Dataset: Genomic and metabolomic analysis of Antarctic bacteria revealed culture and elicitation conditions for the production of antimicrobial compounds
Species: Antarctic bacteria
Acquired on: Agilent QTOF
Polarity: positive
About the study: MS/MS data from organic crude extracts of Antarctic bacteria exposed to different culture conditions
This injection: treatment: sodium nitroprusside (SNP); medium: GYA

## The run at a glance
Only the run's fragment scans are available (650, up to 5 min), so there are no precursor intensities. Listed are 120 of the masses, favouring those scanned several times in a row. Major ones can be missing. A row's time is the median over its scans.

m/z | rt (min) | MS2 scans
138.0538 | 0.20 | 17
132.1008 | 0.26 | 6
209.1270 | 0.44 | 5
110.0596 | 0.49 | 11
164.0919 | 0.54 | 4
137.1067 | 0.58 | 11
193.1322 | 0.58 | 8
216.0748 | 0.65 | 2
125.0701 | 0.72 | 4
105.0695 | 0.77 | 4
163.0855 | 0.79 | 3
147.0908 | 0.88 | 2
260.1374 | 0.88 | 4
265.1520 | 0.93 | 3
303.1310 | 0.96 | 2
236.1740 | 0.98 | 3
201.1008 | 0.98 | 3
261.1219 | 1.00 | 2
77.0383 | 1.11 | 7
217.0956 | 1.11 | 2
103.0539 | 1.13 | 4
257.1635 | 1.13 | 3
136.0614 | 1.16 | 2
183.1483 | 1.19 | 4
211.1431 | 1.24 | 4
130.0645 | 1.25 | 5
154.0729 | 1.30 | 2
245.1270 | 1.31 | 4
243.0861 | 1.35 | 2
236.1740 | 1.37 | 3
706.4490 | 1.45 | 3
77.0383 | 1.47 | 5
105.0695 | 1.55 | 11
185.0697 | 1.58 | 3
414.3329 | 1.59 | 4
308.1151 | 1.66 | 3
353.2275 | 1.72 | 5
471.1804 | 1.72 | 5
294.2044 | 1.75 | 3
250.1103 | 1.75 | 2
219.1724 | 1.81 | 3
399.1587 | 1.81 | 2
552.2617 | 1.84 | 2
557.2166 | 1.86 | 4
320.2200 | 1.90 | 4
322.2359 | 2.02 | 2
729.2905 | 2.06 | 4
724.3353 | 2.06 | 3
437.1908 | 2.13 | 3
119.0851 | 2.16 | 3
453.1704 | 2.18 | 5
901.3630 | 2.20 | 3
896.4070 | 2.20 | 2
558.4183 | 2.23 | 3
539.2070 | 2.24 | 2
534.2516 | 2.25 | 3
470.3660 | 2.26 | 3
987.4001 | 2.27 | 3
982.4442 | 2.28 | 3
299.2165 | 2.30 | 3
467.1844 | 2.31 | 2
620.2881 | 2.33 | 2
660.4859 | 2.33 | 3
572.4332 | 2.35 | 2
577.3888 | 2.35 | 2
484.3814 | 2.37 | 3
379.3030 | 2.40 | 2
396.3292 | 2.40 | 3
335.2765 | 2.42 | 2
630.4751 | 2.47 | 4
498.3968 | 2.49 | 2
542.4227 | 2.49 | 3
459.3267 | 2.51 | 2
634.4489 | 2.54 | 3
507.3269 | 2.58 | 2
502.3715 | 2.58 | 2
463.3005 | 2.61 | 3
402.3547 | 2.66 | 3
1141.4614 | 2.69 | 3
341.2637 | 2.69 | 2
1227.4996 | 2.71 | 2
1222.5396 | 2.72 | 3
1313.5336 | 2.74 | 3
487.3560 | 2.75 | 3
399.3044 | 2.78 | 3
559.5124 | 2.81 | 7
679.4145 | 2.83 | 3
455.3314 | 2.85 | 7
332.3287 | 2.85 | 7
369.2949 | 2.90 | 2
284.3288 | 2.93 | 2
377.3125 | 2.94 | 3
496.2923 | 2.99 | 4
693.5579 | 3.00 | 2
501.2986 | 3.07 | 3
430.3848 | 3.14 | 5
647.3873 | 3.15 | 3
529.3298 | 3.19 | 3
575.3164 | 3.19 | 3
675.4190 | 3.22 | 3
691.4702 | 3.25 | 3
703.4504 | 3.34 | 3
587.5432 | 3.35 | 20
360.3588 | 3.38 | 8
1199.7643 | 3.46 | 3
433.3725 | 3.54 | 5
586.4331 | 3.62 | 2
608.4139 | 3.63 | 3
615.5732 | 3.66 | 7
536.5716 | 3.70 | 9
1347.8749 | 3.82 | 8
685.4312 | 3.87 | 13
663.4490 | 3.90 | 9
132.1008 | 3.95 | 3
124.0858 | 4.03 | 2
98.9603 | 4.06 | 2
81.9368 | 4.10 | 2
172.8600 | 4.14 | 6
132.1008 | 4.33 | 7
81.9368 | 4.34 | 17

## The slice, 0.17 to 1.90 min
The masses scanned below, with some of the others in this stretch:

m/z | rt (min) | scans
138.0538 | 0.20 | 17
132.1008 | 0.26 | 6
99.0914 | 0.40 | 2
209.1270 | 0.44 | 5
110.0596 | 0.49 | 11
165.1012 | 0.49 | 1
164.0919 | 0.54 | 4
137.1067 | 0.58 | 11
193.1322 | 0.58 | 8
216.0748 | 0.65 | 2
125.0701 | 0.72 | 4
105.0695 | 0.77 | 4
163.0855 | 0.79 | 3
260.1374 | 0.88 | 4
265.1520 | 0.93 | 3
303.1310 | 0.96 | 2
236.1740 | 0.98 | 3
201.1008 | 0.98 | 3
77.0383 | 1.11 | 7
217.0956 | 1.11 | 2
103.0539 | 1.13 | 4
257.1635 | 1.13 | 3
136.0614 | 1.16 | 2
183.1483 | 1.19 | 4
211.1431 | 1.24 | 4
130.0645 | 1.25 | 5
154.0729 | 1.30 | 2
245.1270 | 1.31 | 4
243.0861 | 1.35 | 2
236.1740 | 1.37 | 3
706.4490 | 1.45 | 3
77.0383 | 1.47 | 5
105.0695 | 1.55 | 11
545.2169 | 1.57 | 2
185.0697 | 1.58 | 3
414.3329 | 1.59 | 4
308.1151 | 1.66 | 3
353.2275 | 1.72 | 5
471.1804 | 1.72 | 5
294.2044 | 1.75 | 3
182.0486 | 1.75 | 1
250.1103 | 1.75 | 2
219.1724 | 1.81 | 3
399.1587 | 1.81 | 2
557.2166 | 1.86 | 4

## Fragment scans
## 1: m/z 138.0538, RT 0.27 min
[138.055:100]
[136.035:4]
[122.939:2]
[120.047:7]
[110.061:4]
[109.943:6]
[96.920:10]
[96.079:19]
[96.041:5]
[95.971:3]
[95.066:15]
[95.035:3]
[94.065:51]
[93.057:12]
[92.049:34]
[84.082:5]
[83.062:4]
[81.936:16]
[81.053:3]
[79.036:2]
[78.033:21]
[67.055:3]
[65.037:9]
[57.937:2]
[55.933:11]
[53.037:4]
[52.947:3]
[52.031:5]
Ion formula C7H8NO2+; adduct and structure open. Confidence 1.00. Class: Pyridines and derivatives.
Annotated peaks: 138.055 = C7H8NO2+ (precursor); 110.061 = C6H8NO+ loss of CO; 94.065 = C6H8N+ loss of CO2; 92.049 = C6H6N+ loss of CH2O2; 78.033 = C5H4N+ loss of C2H4O2; 67.055 = C5H7+ loss of C2HNO2; 53.037 = C4H5+ loss of C3H3NO2

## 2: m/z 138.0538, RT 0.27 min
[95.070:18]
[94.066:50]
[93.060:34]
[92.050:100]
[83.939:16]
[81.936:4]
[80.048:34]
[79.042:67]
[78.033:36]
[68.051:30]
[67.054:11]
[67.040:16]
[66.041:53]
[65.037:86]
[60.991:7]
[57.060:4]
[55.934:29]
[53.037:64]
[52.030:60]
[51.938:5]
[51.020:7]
Ion formula C7H8NO2+; adduct and structure open. Confidence 1.00.
Annotated peaks: 94.066 = C6H8N+ loss of CO2; 92.050 = C6H6N+ loss of CH2O2; 80.048 = C5H6N+ loss of C2H2O2; 78.033 = C5H4N+ loss of C2H4O2; 68.051 = C4H6N+ loss of C3H2O2; 67.054 = C5H7+ loss of C2HNO2; 65.037 = C5H5+ loss of C2H3NO2; 53.037 = C4H5+ loss of C3H3NO2

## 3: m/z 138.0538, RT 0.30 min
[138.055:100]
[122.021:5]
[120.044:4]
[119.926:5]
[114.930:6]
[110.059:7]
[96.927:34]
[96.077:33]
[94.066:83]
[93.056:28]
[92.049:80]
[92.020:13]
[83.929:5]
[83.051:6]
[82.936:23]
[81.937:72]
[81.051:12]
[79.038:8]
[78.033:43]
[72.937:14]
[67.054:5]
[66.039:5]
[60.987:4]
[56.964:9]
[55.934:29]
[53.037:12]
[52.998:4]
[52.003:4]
Ion formula C7H8NO2+; adduct and structure open. Confidence 1.00. Class: Pyridines and derivatives.
Annotated peaks: 138.055 = C7H8NO2+ (precursor); 120.044 = C7H6NO+ loss of H2O; 110.059 = C6H8NO+ loss of CO; 94.066 = C6H8N+ loss of CO2; 92.049 = C6H6N+ loss of CH2O2; 78.033 = C5H4N+ loss of C2H4O2; 67.054 = C5H7+ loss of C2HNO2; 53.037 = C4H5+ loss of C3H3NO2

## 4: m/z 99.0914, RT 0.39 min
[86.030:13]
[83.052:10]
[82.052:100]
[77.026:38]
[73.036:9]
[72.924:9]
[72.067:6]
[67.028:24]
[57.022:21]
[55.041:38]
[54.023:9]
Best ion formula, uncertain: C5H11N2+.

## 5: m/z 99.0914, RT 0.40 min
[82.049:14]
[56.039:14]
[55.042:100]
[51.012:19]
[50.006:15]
C5H11N2+; most likely C5H10N2 as [M+H]+. No structure assigned. Confidence 0.91.

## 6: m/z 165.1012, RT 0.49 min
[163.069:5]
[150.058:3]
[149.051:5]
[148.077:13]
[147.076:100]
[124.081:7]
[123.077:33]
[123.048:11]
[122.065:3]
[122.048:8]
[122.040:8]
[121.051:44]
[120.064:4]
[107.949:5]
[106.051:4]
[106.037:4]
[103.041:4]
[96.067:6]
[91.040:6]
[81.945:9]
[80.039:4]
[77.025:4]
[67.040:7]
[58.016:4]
Best ion formula, uncertain: C9H13N2O+. This scan alone may not settle the call.

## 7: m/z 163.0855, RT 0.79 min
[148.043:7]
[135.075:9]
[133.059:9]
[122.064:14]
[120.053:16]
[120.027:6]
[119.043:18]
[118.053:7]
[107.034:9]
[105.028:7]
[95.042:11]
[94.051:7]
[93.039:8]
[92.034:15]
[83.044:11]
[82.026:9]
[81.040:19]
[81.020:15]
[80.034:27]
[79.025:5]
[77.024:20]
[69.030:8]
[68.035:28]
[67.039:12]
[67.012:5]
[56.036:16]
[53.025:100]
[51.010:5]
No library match. Ranked ion formulas (unconfirmed): C9H11N2O+ 0.26.

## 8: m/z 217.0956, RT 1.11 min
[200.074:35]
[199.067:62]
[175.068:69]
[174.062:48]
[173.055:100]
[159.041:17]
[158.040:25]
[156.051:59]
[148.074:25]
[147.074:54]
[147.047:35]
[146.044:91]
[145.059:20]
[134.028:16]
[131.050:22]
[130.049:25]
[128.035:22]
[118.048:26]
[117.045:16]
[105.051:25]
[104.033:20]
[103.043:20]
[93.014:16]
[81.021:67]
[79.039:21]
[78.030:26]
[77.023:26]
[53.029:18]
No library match. Formula: undetermined. Low-mass fragments fit 79.039 C2H7O3+.

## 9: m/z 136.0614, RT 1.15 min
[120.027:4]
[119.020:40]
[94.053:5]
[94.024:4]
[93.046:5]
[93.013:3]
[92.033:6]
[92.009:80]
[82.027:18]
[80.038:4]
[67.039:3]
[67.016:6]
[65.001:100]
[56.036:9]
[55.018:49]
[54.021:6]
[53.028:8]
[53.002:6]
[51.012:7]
Best ion formula, uncertain: C5H6N5+. This scan alone may not settle the call. Some main peaks are unassigned, so the spectrum may be mixed.

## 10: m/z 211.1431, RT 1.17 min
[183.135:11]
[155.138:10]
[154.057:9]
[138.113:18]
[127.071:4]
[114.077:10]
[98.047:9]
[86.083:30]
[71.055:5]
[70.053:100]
C11H19N2O2+; most likely C11H18N2O2 as [M+H]+. No structure assigned. This scan alone may not settle the call. Confidence 0.81.

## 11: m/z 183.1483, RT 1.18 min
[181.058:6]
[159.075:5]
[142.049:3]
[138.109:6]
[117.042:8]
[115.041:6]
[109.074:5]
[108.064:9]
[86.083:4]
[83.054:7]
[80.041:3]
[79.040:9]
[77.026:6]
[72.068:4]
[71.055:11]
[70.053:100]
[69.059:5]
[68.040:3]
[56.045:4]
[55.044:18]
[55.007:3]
C10H19N2O+; most likely C10H18N2O as [M+H]+. No structure assigned. This scan alone may not settle the call. Confidence 0.74.

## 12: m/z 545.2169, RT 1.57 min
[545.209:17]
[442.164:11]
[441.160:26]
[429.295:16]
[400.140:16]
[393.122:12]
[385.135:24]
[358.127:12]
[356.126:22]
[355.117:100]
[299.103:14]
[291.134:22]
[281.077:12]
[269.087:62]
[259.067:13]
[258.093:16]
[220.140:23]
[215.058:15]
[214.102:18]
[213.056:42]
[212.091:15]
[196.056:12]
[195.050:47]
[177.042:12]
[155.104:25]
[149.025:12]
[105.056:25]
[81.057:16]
C23H38NaO13+; most likely C23H38O13 as [M+Na]+. No structure assigned. This scan alone may not settle the call. Confidence 0.92.
Annotated peaks: 385.135 = C14H25O12+; 355.117 = C11H24NaO11+; 269.087 = C9H17O9+; 259.067 = C7H15O10+; 213.056 = C13H9O3+; 195.050 = C6H11O7+; 155.104 = C7H16NaO2+; 105.056 = C4H9O3+

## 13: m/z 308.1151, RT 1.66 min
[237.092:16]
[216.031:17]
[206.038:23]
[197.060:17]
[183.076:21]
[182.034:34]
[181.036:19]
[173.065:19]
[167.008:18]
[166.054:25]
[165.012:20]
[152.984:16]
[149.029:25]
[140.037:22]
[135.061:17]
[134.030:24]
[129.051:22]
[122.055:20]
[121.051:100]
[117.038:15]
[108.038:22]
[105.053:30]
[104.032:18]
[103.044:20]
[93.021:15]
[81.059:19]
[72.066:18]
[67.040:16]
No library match. Formula: undetermined. Low-mass fragments fit 105.053 C4H9O3+, 104.032 C3H6NO3+.

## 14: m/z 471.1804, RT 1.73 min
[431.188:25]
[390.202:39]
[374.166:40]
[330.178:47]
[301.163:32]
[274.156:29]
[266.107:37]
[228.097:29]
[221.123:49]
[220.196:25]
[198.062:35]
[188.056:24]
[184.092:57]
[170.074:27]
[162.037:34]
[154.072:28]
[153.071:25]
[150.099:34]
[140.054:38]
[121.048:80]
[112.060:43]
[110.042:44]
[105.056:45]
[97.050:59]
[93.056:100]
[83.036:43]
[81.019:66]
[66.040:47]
Ion formula C20H32NaO11+; adduct and structure open. This scan alone may not settle the call.

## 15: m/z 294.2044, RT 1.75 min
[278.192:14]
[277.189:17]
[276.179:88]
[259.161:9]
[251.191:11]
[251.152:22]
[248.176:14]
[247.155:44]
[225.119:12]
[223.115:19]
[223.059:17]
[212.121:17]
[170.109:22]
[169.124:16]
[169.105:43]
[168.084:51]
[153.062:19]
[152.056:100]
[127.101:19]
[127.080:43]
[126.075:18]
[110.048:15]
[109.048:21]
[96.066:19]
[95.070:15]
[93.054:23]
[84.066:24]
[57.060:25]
Best ion formula, uncertain: C17H28NO3+. This scan alone may not settle the call. Some main peaks are unassigned, so the spectrum may be mixed.

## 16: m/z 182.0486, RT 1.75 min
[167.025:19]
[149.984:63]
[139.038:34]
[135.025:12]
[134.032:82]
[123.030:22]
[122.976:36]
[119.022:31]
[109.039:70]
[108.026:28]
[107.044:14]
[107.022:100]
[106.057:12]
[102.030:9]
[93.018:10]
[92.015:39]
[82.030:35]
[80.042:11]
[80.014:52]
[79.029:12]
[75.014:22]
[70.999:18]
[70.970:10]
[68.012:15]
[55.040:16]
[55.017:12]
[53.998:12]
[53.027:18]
Best ion formula, uncertain: C6H8N5S+. This scan alone may not settle the call. Some main peaks are unassigned, so the spectrum may be mixed.

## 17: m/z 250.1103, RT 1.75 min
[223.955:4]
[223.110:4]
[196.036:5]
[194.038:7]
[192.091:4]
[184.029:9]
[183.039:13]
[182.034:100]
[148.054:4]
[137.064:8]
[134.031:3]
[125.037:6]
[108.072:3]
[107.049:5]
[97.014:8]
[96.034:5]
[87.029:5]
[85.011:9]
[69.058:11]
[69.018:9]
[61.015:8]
Ion formula C11H16N5S+; adduct and structure open. This scan alone may not settle the call.

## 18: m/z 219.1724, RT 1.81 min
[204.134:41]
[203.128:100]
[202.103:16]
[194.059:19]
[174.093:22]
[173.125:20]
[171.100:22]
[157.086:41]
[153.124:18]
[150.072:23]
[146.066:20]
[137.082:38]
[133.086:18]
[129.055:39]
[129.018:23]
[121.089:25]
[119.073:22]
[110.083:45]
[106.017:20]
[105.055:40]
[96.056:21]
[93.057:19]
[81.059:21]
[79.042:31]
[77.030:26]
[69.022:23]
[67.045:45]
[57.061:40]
Best ion formula, uncertain: C15H23O+. This scan alone may not settle the call. Some main peaks are unassigned, so the spectrum may be mixed.

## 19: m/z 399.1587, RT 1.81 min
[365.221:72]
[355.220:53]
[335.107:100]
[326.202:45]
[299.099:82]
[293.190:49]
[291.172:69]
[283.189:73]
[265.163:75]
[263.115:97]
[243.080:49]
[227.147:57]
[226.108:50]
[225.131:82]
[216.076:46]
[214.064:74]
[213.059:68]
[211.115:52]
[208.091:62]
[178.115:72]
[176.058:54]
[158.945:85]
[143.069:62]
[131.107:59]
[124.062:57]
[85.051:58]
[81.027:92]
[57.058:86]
Ion formula C17H28NaO9+; adduct and structure open. This scan alone may not settle the call.

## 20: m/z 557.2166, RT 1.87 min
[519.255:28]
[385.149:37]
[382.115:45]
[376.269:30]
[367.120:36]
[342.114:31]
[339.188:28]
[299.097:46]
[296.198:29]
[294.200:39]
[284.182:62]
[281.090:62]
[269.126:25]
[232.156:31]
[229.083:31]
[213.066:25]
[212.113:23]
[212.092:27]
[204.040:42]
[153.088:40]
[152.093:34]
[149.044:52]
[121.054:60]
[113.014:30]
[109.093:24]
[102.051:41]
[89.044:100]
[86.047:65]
Ion formula C24H38NaO13+; adduct and structure open. This scan alone may not settle the call.

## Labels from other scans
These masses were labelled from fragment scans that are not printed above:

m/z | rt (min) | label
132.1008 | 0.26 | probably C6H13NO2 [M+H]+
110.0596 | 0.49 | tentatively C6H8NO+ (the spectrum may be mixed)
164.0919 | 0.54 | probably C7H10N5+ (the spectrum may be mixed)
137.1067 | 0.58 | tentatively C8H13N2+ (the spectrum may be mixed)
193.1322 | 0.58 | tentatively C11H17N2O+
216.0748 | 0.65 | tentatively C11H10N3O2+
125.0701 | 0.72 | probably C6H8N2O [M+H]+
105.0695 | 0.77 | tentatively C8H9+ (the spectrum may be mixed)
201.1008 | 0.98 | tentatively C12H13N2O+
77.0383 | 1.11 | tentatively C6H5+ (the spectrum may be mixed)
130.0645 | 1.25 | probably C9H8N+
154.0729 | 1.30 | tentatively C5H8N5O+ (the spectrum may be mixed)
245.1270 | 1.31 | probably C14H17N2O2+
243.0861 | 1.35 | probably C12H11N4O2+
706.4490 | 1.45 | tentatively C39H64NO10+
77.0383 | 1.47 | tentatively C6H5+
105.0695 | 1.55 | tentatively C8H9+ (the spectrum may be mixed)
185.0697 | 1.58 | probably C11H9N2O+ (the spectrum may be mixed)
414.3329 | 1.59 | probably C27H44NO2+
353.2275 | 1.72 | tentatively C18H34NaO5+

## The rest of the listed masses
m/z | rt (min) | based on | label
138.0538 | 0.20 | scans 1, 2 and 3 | C7H8NO2+
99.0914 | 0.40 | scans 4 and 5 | probably C5H10N2 [M+H]+
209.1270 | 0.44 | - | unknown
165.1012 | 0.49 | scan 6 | tentatively C9H13N2O+
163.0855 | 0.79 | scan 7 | unknown
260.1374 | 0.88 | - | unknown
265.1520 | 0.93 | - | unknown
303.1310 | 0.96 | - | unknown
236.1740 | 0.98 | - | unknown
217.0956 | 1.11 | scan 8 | unknown
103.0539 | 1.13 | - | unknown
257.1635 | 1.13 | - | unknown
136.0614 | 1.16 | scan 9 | tentatively C5H6N5+ (the spectrum may be mixed)
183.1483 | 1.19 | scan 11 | probably C10H18N2O [M+H]+
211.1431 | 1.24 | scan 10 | probably C11H18N2O2 [M+H]+
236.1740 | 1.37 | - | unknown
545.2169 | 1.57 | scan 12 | probably C23H38O13 [M+Na]+
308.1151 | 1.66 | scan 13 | unknown
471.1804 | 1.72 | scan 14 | probably C20H32NaO11+
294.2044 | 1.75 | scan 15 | tentatively C17H28NO3+ (the spectrum may be mixed)
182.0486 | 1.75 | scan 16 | tentatively C6H8N5S+ (the spectrum may be mixed)
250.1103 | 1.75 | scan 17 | probably C11H16N5S+
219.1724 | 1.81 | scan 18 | tentatively C15H23O+ (the spectrum may be mixed)
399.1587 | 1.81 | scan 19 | probably C17H28NaO9+
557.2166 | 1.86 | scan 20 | probably C24H38NaO13+